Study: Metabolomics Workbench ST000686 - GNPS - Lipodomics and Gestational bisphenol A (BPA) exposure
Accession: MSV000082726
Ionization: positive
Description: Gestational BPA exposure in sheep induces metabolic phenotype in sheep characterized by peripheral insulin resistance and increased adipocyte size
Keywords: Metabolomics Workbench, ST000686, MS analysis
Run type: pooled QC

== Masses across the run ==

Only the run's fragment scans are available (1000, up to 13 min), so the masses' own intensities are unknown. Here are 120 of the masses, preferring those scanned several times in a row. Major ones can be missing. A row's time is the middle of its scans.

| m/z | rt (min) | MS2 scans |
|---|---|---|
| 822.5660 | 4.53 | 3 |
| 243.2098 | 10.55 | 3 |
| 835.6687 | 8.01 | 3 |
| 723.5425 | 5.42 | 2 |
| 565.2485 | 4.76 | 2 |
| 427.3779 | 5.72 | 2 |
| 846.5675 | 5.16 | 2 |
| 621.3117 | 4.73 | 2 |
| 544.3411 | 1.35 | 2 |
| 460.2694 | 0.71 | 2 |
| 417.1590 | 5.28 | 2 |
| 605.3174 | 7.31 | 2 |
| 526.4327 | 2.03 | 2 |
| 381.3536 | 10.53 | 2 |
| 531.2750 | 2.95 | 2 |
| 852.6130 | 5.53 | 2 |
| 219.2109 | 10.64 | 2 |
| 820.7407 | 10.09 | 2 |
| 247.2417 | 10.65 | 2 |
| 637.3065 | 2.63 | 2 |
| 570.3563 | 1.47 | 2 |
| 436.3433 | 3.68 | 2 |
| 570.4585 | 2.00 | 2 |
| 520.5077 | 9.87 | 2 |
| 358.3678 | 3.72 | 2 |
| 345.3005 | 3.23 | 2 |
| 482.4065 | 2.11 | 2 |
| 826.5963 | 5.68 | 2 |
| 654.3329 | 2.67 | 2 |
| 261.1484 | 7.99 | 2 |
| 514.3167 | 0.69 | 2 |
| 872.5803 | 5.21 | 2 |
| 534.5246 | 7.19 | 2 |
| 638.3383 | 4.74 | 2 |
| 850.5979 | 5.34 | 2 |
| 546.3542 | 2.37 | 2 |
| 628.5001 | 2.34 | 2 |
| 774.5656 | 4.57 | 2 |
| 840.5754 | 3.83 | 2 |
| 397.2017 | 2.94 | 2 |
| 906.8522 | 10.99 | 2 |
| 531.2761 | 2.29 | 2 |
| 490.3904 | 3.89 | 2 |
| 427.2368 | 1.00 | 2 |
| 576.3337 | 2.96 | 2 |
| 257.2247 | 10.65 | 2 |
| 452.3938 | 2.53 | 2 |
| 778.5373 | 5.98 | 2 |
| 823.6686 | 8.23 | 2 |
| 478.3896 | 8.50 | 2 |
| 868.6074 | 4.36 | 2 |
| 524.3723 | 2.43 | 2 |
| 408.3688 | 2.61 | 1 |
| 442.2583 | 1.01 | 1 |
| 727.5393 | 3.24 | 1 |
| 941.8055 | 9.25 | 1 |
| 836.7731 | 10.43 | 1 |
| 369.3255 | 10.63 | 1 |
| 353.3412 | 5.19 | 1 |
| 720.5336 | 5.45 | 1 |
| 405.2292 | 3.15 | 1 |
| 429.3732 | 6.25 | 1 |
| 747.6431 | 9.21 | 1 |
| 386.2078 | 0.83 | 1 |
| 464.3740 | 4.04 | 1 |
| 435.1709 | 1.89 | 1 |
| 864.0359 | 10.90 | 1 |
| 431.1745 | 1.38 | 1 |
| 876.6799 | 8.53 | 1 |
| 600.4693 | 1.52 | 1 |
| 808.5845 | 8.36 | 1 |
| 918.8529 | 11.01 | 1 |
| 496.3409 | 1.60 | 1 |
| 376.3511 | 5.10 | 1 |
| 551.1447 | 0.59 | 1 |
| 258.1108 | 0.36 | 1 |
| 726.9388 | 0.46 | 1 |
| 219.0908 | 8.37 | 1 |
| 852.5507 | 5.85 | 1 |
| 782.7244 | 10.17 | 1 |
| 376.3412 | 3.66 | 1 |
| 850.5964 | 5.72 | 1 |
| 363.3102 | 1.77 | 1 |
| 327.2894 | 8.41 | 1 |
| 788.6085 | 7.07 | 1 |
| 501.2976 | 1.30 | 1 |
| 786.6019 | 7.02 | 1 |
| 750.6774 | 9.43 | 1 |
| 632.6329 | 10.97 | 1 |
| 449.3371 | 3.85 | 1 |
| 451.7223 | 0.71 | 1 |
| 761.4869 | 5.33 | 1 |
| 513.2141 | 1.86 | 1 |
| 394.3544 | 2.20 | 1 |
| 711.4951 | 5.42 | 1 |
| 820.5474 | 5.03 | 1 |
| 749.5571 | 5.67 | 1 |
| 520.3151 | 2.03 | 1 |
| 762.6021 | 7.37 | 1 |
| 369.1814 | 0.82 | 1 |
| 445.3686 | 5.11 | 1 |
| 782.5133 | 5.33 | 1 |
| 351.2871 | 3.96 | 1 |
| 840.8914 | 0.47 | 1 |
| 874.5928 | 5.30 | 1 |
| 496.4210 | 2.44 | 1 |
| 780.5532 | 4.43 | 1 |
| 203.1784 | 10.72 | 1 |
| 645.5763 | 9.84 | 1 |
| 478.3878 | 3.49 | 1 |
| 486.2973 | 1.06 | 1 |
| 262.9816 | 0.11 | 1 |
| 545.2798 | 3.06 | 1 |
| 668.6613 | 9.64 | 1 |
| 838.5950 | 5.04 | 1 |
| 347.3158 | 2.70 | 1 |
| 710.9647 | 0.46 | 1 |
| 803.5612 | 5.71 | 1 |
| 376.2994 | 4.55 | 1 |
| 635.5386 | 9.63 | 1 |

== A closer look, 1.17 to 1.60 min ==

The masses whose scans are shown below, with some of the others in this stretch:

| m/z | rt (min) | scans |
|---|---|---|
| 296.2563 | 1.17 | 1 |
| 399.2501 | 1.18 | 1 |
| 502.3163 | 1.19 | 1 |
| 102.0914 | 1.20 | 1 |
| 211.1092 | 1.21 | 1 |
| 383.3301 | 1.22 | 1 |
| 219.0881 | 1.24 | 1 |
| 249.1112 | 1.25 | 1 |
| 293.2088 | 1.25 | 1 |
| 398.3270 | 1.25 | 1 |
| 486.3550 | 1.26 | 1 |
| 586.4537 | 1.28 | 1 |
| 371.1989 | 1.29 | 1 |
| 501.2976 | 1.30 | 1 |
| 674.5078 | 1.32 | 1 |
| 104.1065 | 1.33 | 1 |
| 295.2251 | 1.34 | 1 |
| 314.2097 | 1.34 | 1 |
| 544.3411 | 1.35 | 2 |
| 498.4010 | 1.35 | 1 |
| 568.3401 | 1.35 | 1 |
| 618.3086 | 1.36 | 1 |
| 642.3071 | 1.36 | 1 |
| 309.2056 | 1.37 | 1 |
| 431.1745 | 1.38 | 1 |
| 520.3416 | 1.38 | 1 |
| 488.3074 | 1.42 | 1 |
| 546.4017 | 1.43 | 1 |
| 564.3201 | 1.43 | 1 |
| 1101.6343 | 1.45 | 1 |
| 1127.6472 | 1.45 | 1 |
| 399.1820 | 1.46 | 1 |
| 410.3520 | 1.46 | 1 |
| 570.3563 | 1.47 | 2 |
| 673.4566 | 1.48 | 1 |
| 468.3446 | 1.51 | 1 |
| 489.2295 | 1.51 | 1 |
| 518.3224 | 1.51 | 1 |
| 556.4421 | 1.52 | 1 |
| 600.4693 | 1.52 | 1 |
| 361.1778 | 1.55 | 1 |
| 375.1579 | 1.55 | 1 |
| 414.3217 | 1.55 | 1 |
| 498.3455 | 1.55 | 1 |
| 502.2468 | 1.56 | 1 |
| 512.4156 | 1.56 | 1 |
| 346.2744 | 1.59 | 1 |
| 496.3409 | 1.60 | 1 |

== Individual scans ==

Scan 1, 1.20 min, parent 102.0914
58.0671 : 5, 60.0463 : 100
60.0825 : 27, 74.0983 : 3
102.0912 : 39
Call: Tentative composition C5H12NO+.

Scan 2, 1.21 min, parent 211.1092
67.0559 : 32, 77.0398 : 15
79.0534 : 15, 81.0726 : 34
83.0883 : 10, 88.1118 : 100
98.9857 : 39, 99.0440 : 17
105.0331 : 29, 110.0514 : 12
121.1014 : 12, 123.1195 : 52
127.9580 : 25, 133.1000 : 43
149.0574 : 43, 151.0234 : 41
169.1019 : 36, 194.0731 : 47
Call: Tentative composition C8H20O4P+. This spectrum alone may not be enough to confirm it.

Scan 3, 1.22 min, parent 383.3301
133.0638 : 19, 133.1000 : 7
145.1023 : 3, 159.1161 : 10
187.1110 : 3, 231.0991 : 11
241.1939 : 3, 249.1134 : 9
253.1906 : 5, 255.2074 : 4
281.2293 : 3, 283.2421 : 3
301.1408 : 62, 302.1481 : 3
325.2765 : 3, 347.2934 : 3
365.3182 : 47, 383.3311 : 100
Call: Ion formula C27H43O+; adduct and structure open. A better scan would help confirm this.

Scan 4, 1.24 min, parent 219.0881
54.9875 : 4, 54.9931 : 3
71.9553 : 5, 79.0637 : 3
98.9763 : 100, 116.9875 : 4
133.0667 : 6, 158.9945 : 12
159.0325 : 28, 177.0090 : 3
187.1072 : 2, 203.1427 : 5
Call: Likely metal adduct ion. (p = 0.71)

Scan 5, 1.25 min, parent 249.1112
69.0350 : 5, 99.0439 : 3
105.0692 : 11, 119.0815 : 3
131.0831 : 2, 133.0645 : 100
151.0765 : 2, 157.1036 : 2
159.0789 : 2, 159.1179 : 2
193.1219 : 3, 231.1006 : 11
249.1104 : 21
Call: Ion formula C14H17O4+; adduct and structure open. (p = 1.00).
Fragment ions: 249.1104: C14H17O4+ precursor | 231.1006: C14H15O3+ (loss of H2O) | 133.0645: C9H9O+ (loss of C5H8O3) | 105.0692: C8H9+ (loss of C6H8O4)

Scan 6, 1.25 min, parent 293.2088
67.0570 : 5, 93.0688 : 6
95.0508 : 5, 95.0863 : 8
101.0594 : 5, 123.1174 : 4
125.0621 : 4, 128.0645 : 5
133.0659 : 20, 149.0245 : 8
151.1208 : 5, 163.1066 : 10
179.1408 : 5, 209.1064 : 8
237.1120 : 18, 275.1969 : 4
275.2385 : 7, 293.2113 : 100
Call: Precursor loses H2O to 275.1969. Low-mass fragments fit 123.1174 C9H15+, 95.0863 C7H11+.

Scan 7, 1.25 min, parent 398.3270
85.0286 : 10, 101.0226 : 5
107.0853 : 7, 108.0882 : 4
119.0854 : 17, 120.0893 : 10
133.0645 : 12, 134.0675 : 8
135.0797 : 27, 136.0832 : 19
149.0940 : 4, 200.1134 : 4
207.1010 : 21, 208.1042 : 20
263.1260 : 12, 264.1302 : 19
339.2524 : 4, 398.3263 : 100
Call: Tentative composition C23H44NO4+.

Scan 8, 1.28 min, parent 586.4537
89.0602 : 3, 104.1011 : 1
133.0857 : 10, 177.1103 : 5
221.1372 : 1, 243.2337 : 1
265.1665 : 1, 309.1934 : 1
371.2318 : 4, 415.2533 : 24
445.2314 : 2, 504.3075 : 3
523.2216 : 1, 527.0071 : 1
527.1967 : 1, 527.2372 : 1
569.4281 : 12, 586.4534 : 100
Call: [M+NH4]+ of C29H60O10; a weak lead is CCCCCCCCCCCOCCOCCOCCOCCOCCOCCOCCOCCOCCO or something close to it. (p = 0.50). Class: Organooxygen compounds.
Fragment ions: 586.4534: C29H64NO10+ precursor | 569.4281: C29H61O10+ (loss of NH3) | 415.2533: C18H39O10+ (loss of C11H25N) | 243.2337: C15H31O2+ | 221.1372: C10H21O5+ | 133.0857: C6H13O3+ | 89.0602: C4H9O2+
Structure candidates for C29H60O10 [M+NH4]+, most likely first: CCCCCCCCCCCOCCOCCOCCOCCOCCOCCOCCOCCOCCO (0.24) | CCCCCCCCCC(C)OCCOCCOCCOCCOCCOCCOCCOCCOCCO (in silico) (0.05) | other (0.71)

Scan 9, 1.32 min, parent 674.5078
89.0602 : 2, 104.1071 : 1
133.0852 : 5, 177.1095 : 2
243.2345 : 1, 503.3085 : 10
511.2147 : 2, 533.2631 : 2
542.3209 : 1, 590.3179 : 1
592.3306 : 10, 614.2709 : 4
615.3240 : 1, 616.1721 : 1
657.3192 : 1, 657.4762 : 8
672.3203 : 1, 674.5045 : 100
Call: Tentative composition C33H72NO12+. This spectrum alone may not be enough to confirm it.

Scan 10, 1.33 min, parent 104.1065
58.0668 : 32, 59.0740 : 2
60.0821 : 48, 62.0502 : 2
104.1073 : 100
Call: Likely Choline, C[N+](C)(C)CCO or a close isomer (C5H14NO, [M]+). (p = 0.84). Class: Organonitrogen compounds.
Fragment ions: 104.1073: C5H14NO+ precursor | 60.0821: C3H10N+ (loss of C2H4O)
Structure candidates for C5H14NO [M]+, most likely first: Choline, C[N+](C)(C)CCO (0.49) | other (0.51)

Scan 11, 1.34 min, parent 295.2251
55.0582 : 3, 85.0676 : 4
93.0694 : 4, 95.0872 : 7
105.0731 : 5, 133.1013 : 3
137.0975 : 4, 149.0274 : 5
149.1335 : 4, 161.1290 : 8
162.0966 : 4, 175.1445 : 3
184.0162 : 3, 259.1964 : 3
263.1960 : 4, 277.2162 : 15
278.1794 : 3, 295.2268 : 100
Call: Tentative composition C18H31O3+. A better scan would help confirm this.

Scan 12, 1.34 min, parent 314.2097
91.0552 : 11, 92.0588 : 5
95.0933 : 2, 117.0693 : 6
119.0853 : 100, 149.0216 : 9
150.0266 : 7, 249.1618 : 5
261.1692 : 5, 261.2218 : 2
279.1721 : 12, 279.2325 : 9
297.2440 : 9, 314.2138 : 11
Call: Precursor loses H2O + NH3 to 279.1721. Low-mass fragments fit 119.0853 C9H11+, 91.0552 C7H7+. Candidate ion formulas, none certain: C20H28NO2+ 0.27.

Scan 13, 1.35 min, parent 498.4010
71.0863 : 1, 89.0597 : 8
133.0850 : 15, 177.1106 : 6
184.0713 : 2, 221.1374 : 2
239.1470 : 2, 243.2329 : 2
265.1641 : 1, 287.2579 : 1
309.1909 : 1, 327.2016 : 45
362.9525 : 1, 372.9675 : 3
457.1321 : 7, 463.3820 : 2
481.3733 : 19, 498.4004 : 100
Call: Ion C25H56NO8+, likely [M+NH4]+ of C25H52O8; structure open. (p = 0.96). Class: Organooxygen compounds.
Fragment ions: 498.4004: C25H56NO8+ precursor | 481.3733: C25H53O8+ (loss of NH3) | 327.2016: C14H31O8+ (loss of C11H25N) | 239.1470: C10H23O6+ | 221.1374: C10H21O5+ | 177.1106: C8H17O4+ | 133.0850: C6H13O3+ | 89.0597: C4H9O2+

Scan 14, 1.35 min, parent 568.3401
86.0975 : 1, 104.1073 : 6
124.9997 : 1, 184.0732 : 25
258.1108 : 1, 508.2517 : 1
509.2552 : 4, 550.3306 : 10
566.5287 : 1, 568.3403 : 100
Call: [M+H]+ of LPC 22:6, C30H50NO7P (rule-based lipid annotation). Double-bond position and branching are not determined.
Fragment ions: 568.3403: C30H51NO7P+ precursor | 550.3306: C30H49NO6P+ (loss of H2O) | 184.0732: C5H15NO4P+ | 124.9997: C2H6O4P+ | 104.1073: C5H14NO+

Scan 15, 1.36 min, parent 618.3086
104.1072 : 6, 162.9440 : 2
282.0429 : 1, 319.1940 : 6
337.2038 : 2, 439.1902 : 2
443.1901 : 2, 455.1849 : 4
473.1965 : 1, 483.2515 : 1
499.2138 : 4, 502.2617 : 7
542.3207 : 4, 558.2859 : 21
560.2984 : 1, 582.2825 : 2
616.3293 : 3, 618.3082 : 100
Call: Precursor loses 2 H2O to 582.2825, C2H4O2 to 558.2859. Low-mass fragments fit 104.1072 C5H14NO+. Commonly read as 104.1072 (choline), though other structures fit.

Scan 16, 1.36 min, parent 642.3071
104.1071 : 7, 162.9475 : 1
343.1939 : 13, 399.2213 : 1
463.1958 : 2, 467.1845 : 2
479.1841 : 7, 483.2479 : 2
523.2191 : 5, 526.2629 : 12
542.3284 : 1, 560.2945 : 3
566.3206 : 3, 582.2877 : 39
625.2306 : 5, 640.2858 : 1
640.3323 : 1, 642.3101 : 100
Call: Likely Benzyl butyl phthalate, CCCCOC(=O)c1ccccc1C(=O)OCc1ccccc1 or a close isomer (C19H20O4, [2M+NH4]+). This ion alone may not settle the call. (p = 0.73).
Fragment ions: 642.3101: C38H44NO8+ precursor | 582.2877: C36H40NO6+ (loss of C2H4O2) | 526.2629: C33H36NO5+ (loss of C5H8O3) | 479.1841: C31H27O5+ (loss of C7H17NO3) | 467.1845: C30H27O5+ (loss of C8H17NO3) | 104.1071: C5H14NO+

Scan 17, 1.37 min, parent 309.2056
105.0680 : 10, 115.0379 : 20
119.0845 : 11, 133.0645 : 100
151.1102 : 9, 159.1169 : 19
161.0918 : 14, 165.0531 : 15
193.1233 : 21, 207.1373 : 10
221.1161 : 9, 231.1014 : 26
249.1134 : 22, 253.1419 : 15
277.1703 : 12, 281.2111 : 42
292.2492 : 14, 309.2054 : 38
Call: Tentative composition C18H29O4+. (p = 0.70).
Fragment ions: 309.2054: C18H29O4+ precursor | 281.2111: C17H29O3+ (loss of CO) | 253.1419: C14H21O4+ (loss of C4H8) | 221.1161: C13H17O3+ (loss of C5H12O) | 207.1373: C13H19O2+ (loss of C5H10O2) | 193.1233: C12H17O2+ (loss of C6H12O2) | 165.0531: C9H9O3+ (loss of C9H20O) | 159.1169: C12H15+ (loss of C6H14O4) | 151.1102: C10H15O+ (loss of C8H14O3) | 133.0645: C9H9O+ (loss of C9H20O3) | 119.0845: C9H11+ (loss of C9H18O4) | 115.0379: C5H7O3+ (loss of C13H22O)

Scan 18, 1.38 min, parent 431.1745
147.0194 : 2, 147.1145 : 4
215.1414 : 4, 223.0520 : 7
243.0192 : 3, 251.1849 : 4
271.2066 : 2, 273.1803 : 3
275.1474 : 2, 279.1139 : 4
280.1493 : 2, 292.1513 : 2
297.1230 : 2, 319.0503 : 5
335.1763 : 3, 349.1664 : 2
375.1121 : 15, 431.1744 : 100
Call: Precursor loses C4H8 to 375.1121. Candidate ion formulas, none certain: C21H27N4O4S+ 0.13.

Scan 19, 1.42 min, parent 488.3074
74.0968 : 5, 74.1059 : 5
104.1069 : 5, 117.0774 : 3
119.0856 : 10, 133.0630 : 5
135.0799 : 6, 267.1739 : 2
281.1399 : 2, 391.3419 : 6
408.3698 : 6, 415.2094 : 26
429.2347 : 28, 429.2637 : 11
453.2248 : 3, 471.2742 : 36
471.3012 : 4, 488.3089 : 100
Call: Tentative composition C23H48NNaO6P+. A better scan would help confirm this.

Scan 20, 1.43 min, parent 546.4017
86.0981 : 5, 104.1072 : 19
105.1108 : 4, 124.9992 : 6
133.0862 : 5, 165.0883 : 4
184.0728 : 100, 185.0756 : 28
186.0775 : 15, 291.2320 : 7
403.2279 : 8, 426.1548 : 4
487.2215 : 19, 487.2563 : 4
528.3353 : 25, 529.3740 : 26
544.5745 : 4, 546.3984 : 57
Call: Precursor loses NH3 to 529.3740. Low-mass fragments fit 104.1072 C5H14NO+. Commonly read as 104.1072 (choline), though other structures fit.

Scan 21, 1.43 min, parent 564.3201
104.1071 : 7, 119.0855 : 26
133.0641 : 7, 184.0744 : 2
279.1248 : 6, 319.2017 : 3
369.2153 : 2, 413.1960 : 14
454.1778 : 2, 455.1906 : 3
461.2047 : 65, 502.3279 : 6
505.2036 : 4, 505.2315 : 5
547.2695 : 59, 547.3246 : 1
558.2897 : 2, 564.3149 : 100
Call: Low-mass fragments fit 119.0855 C9H11+, 104.1071 C5H14NO+.

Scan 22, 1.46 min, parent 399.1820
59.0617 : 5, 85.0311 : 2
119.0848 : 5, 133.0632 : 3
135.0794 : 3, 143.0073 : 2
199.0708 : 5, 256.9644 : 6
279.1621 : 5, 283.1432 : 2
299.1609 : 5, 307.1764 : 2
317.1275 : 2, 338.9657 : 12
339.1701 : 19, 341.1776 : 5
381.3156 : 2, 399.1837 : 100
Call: Low-mass fragments fit 59.0617 C2H7N2+.

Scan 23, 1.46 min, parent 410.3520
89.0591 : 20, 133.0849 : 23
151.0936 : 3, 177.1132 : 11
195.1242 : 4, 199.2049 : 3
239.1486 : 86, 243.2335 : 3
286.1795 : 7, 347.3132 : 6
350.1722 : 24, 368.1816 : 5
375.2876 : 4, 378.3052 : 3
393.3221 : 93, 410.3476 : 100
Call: [M+NH4]+ of C21H44O6; a weak lead is 2-[2-[2-[2-(2-undecoxyethoxy)ethoxy]ethoxy]ethoxy]ethanol, CCCCCCCCCCCOCCOCCOCCOCCOCCO or something close to it. (p = 0.54). Class: Organooxygen compounds.
Fragment ions: 410.3476: C21H48NO6+ precursor | 393.3221: C21H45O6+ (loss of NH3) | 347.3132: C20H43O4+ (loss of CH5NO2) | 239.1486: C10H23O6+ (loss of C11H25N)

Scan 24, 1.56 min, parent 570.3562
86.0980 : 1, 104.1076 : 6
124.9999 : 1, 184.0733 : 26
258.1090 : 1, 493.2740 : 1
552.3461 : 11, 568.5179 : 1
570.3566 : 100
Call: Fragments are those of a lysophosphatidylcholine. Mass fits LPC 22:5, C30H52NO7P, as [M+H]+.
Fragment ions: 570.3566: C30H53NO7P+ precursor | 552.3461: C30H51NO6P+ (loss of H2O) | 184.0733: C5H15NO4P+ | 124.9999: C2H6O4P+ | 104.1076: C5H14NO+

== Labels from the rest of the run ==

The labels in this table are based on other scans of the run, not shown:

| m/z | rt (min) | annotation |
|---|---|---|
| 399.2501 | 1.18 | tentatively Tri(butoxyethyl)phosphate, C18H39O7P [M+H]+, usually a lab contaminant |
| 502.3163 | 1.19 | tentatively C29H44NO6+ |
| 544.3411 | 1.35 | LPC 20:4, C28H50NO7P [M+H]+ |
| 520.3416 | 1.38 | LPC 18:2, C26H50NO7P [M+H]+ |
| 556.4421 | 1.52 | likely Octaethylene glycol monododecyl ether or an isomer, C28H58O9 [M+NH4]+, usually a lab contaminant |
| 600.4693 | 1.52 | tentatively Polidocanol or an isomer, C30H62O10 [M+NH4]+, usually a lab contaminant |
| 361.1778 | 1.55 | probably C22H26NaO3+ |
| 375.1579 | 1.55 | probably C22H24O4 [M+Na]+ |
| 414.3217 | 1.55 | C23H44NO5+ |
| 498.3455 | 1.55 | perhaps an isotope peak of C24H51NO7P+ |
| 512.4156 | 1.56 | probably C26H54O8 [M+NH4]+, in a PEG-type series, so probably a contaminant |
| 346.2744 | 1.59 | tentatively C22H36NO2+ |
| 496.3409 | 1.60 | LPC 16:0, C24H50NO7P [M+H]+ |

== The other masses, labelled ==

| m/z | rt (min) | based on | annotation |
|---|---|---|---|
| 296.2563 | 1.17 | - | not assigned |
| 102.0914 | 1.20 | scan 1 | tentatively C5H12NO+ |
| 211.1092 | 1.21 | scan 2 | tentatively C8H20O4P+ |
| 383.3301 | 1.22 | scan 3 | probably C27H43O+ |
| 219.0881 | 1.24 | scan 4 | probably a metal adduct ion |
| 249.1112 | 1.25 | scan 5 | C14H17O4+ |
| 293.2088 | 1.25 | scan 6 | not assigned |
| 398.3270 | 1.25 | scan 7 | tentatively C23H44NO4+ |
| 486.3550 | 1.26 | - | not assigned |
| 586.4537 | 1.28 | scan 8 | tentatively CCCCCCCCCCCOCCOCCOCCOCCOCCOCCOCCOCCOCCO or an isomer, C29H60O10 [M+NH4]+, usually a lab contaminant |
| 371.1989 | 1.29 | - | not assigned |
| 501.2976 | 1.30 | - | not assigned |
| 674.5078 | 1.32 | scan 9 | tentatively C33H72NO12+ |
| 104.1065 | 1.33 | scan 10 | likely Choline or an isomer, C5H14NO [M]+ |
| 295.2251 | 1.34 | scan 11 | tentatively C18H31O3+ |
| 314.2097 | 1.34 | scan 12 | not assigned |
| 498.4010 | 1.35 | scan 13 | probably C25H52O8 [M+NH4]+ |
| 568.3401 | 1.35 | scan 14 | LPC 22:6, C30H50NO7P [M+H]+ |
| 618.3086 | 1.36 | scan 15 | not assigned |
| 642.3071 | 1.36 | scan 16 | likely Benzyl butyl phthalate or an isomer, C19H20O4 [2M+NH4]+, usually a lab contaminant |
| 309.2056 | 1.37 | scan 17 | tentatively C18H29O4+ |
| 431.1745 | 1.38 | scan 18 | not assigned |
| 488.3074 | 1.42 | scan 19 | tentatively C23H48NNaO6P+ |
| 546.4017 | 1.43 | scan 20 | not assigned |
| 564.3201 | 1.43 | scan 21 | not assigned |
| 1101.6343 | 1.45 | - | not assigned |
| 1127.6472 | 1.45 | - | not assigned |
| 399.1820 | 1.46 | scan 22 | not assigned |
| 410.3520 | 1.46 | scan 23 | tentatively 2-[2-[2-[2-(2-undecoxyethoxy)ethoxy]ethoxy]ethoxy]ethanol or an isomer, C21H44O6 [M+NH4]+, usually a lab contaminant |
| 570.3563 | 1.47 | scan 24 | LPC 22:5, C30H52NO7P [M+H]+ |
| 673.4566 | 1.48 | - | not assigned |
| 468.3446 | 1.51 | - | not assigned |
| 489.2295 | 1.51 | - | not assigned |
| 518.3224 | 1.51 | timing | probably [M+Na]+ of the molecule that gives 496.3409 (LPC 16:0) |
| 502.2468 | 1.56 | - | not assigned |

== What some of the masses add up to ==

- At 1.60 min, 2 masses probably come from one molecule, LPC 16:0 (C24H50NO7P): 496.3409 [M+H]+ and 518.3224 [M+Na]+.